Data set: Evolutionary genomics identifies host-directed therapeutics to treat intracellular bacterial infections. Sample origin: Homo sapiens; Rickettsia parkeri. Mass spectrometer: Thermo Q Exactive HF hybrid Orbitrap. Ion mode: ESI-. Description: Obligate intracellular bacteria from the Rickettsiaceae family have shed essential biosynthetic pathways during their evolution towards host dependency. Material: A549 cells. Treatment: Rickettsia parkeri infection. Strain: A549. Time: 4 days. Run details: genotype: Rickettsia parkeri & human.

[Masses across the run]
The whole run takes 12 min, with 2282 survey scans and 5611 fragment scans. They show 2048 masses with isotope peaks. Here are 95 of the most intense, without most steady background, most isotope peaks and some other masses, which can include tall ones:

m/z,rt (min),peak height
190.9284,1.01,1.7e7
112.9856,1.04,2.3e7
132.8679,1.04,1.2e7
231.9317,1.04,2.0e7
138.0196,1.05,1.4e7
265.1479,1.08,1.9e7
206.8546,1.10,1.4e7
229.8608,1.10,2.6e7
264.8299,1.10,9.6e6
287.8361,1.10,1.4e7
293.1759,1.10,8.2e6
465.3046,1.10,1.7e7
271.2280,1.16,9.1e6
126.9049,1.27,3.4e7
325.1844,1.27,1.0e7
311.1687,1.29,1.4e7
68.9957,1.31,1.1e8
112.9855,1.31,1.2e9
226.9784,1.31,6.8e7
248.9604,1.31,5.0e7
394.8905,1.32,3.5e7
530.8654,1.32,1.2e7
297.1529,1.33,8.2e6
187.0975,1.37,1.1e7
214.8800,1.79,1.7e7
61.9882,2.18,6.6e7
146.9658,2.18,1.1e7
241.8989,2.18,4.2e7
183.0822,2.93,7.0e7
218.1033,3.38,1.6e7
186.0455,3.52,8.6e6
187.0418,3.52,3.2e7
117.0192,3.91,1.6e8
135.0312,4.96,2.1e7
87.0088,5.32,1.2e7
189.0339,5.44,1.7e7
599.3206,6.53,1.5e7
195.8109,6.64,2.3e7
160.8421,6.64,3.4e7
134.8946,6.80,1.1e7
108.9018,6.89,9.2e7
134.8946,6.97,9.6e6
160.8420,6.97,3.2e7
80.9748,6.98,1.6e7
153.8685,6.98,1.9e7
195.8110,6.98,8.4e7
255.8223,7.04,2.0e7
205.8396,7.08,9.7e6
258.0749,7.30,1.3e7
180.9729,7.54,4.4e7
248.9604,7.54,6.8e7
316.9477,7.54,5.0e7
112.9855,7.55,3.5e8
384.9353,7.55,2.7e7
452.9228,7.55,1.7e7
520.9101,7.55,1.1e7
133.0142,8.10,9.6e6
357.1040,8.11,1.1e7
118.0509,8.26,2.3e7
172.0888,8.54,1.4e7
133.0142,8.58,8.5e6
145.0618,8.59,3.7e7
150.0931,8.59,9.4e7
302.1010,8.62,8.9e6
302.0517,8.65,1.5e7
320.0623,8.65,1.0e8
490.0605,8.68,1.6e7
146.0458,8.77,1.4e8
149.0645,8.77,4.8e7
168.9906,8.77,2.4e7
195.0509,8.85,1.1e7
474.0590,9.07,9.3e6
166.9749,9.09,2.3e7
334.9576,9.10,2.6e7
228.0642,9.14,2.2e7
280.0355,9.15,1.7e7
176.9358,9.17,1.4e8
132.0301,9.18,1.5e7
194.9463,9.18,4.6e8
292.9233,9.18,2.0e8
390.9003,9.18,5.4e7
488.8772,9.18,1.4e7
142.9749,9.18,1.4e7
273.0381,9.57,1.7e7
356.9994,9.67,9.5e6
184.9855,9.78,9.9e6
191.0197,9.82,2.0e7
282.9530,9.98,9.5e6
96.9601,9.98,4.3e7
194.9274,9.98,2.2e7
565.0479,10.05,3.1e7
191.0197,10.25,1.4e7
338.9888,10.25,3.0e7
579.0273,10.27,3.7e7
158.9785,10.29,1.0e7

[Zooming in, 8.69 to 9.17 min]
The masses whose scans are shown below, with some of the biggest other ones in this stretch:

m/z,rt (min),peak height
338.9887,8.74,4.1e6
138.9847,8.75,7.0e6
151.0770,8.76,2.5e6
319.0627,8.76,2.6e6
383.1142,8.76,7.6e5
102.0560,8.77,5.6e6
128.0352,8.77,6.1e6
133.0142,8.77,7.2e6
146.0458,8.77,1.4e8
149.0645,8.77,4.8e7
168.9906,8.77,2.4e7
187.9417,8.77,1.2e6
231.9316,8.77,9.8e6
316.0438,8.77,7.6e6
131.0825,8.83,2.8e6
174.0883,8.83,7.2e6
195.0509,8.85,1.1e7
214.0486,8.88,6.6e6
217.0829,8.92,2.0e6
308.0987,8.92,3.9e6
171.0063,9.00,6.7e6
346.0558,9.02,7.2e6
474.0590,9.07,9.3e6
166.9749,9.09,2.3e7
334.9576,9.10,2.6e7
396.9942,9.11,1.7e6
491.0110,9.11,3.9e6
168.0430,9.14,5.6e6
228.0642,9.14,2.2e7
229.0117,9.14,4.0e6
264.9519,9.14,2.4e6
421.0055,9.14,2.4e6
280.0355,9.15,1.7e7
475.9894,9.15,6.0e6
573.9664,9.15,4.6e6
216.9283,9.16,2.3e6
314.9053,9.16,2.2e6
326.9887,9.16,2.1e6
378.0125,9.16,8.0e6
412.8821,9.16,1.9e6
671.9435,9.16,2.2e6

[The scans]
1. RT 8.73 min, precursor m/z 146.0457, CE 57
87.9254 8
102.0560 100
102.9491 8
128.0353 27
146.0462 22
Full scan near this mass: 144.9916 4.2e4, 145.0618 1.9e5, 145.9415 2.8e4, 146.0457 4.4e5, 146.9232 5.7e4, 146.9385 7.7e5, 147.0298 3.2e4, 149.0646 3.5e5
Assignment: Assigned ions: 128.0353 C5H6NO3-, 102.0560 C4H8NO2-. Best structure, with high confidence: glutamic acid, NC(CCC(=O)O)C(=O)O (C5H9NO4, [M-H]-). Class: Carboxylic acids and derivatives.
Chance of each structure for C5H9NO4 [M-H]-: glutamic acid, NC(CCC(=O)O)C(=O)O (91%); none of these (9%)

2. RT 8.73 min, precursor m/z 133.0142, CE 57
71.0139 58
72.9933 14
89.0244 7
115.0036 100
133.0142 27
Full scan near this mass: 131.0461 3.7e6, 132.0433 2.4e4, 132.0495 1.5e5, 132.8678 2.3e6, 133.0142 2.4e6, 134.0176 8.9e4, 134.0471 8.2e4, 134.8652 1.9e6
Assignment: Composition C4H5O5-; not identified further. Class: Hydroxy acids and derivatives.

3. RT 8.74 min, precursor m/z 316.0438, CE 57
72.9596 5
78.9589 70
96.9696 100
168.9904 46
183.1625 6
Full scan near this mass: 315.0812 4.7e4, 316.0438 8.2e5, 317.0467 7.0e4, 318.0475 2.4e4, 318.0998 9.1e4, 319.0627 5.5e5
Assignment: Likely formula C8H16NO10P ([M-H]-, ion C8H15NO10P-).

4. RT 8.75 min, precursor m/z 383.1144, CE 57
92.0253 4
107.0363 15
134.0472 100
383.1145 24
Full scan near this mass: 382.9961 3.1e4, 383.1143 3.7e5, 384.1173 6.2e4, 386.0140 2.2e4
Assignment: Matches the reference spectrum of S-adenosylhomocysteine. Formula C14H20N6O5S, ion [M-H]-, structure Nc1ncnc2c1ncn2C1OC(CSCCC(N)C(=O)O)C(O)C1O. A positional isomer or stereoisomer could give the same spectrum.

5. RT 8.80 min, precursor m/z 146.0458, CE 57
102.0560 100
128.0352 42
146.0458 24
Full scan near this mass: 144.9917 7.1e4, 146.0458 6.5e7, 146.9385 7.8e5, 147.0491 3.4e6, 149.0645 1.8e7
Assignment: Best structure, with high confidence: glutamic acid, NC(CCC(=O)O)C(=O)O (C5H9NO4, [M-H]-). Class: Carboxylic acids and derivatives.
Chance of each structure for C5H9NO4 [M-H]-: glutamic acid, NC(CCC(=O)O)C(=O)O (96%); none of these (4%)

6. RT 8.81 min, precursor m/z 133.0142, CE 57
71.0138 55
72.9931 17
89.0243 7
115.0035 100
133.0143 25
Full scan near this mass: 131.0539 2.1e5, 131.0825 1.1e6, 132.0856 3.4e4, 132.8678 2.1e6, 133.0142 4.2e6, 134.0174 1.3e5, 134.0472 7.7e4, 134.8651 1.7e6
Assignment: Composition C4H5O5-; not identified further.

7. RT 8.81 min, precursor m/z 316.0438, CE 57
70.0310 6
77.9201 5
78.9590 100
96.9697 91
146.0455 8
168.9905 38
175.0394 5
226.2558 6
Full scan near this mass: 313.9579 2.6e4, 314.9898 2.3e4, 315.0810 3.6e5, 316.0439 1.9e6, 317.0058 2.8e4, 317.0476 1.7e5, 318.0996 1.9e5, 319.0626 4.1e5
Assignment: Fragments: 168.9905 C3H6O6P-, 96.9697 H2O4P-, 78.9590 O3P-. Likely formula C8H16NO10P ([M-H]-, ion C8H15NO10P-).

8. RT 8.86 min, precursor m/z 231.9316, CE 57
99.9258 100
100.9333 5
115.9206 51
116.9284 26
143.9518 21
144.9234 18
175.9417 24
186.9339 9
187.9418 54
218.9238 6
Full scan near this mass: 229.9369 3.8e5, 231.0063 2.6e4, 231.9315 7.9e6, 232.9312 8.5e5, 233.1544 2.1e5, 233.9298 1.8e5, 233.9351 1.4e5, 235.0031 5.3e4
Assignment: Reads as inorganic or metal-containing ion.

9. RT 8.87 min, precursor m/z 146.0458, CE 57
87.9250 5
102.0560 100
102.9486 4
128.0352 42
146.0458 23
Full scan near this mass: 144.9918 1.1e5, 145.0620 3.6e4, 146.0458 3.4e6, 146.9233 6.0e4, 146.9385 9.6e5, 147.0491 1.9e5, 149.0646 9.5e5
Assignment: Fragments: 128.0352 C5H6NO3-, 102.0560 C4H8NO2-. Composition C5H8NO4-; not identified further.

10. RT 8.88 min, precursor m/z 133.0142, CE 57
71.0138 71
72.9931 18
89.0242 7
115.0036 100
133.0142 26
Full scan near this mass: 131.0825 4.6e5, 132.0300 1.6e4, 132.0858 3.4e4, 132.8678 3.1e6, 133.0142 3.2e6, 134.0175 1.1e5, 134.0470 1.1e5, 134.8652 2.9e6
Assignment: Composition C4H5O5-; not identified further. Class: Hydroxy acids and derivatives.

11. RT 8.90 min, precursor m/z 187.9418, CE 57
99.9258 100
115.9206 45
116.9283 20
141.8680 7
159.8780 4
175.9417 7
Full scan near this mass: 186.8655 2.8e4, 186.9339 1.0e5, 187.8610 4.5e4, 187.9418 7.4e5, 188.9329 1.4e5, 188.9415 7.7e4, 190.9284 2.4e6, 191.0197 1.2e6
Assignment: Reads as inorganic or metal-containing ion.

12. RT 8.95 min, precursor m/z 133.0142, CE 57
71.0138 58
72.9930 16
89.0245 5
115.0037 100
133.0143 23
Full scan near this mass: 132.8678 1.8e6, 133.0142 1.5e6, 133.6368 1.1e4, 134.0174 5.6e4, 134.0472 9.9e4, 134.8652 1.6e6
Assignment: Composition C4H5O5-; not identified further. Class: Hydroxy acids and derivatives.

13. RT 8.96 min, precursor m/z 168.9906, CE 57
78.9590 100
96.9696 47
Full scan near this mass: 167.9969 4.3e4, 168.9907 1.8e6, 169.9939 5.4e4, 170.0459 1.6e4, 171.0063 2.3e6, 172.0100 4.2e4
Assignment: Likely Glyceraldehyde 3-phosphate, O=CC(O)COP(=O)(O)O (C3H7O6P, [M-H]-).
Chance of each structure for C3H7O6P [M-H]-: Glyceraldehyde 3-phosphate, O=CC(O)COP(=O)(O)O (71%); none of these (29%)

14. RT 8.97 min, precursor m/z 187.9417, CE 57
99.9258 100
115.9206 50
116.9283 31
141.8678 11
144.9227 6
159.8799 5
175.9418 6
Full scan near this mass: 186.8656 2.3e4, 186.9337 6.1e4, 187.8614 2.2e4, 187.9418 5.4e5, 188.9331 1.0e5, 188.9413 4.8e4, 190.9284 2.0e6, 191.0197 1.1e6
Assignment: Reads as inorganic or metal-containing ion.

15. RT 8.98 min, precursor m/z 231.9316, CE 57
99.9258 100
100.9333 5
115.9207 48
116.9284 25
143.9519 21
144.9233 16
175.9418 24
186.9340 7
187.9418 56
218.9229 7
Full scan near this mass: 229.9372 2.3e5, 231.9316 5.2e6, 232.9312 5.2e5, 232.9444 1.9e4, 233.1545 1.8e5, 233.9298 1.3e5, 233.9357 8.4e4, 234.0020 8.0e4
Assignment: Reads as inorganic or metal-containing ion.

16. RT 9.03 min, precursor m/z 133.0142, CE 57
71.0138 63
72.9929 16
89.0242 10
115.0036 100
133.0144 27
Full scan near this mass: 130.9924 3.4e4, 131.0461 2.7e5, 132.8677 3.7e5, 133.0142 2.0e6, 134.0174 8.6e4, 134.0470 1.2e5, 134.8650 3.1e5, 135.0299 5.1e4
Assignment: Composition C4H5O5-; not identified further.

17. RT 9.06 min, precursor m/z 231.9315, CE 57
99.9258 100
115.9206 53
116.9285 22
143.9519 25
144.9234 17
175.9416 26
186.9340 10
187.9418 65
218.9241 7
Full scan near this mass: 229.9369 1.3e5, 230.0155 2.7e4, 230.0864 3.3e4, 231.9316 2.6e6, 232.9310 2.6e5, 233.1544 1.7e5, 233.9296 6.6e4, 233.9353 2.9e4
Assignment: Reads as inorganic or metal-containing ion.

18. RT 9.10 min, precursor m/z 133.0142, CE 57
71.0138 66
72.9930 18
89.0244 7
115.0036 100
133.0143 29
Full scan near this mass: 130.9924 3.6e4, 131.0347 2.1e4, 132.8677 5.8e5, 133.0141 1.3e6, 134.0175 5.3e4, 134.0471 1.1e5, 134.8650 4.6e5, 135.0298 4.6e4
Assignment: Fragments: 115.0036 C4H3O4-, 72.9930 C2HO3-, 71.0138 C3H3O2-. Composition C4H5O5-; not identified further. Class: Hydroxy acids and derivatives.

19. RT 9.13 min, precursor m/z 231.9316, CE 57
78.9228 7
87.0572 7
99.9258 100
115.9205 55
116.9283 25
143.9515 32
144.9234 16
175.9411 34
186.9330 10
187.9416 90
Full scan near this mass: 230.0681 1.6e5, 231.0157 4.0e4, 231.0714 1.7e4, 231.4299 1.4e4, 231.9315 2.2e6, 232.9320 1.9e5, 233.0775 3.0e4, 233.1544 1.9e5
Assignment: Reads as inorganic or metal-containing ion.

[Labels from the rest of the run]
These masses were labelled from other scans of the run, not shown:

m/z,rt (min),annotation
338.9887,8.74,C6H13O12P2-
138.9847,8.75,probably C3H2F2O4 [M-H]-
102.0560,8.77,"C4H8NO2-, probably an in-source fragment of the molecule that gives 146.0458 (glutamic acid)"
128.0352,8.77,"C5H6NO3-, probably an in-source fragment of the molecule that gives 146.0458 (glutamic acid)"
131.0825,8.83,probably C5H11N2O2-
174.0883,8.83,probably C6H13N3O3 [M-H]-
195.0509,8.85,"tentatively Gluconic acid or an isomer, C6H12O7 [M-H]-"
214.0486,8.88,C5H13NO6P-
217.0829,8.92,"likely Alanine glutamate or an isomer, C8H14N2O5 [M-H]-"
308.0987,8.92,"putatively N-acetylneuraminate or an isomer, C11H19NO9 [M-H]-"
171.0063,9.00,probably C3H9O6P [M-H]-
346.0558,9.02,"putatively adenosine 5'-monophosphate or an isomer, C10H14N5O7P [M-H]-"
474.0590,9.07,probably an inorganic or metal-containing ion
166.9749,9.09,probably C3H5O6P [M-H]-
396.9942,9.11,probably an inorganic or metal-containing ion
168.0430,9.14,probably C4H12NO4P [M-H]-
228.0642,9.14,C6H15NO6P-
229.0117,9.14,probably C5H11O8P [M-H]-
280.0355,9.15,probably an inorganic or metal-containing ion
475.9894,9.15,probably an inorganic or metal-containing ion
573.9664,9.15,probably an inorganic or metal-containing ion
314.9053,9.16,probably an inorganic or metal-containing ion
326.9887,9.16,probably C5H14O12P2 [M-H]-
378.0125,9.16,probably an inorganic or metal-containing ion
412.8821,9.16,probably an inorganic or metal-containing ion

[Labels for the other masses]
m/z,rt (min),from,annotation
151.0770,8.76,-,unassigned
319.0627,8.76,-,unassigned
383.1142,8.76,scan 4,"putatively S-adenosylhomocysteine, C14H20N6O5S [M-H]-"
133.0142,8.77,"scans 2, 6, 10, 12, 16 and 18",C4H5O5-
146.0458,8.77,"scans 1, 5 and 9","glutamic acid, C5H9NO4 [M-H]-"
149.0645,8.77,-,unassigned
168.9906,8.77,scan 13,"likely Glyceraldehyde 3-phosphate, C3H7O6P [M-H]-"
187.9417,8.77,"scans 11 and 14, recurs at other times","probably an inorganic or metal-containing ion (perhaps background, or a peak's tail)"
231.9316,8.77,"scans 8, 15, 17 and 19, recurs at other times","probably an inorganic or metal-containing ion (perhaps background, or a peak's tail)"
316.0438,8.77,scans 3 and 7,probably C8H16NO10P [M-H]-
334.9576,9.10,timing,probably [2M-H]- of the molecule that gives 166.9749 (C3H5O6P)
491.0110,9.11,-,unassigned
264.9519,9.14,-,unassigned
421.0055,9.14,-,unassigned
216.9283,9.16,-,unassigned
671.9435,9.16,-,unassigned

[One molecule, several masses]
- At 8.77 min, 3 masses probably come from one molecule, glutamic acid (C5H9NO4): 146.0458 [M-H]-, 102.0560 fragment and 128.0352 fragment.
- At 9.09 min, 2 masses probably come from one molecule, C3H5O6P: 166.9749 [M-H]- and 334.9576 [2M-H]-.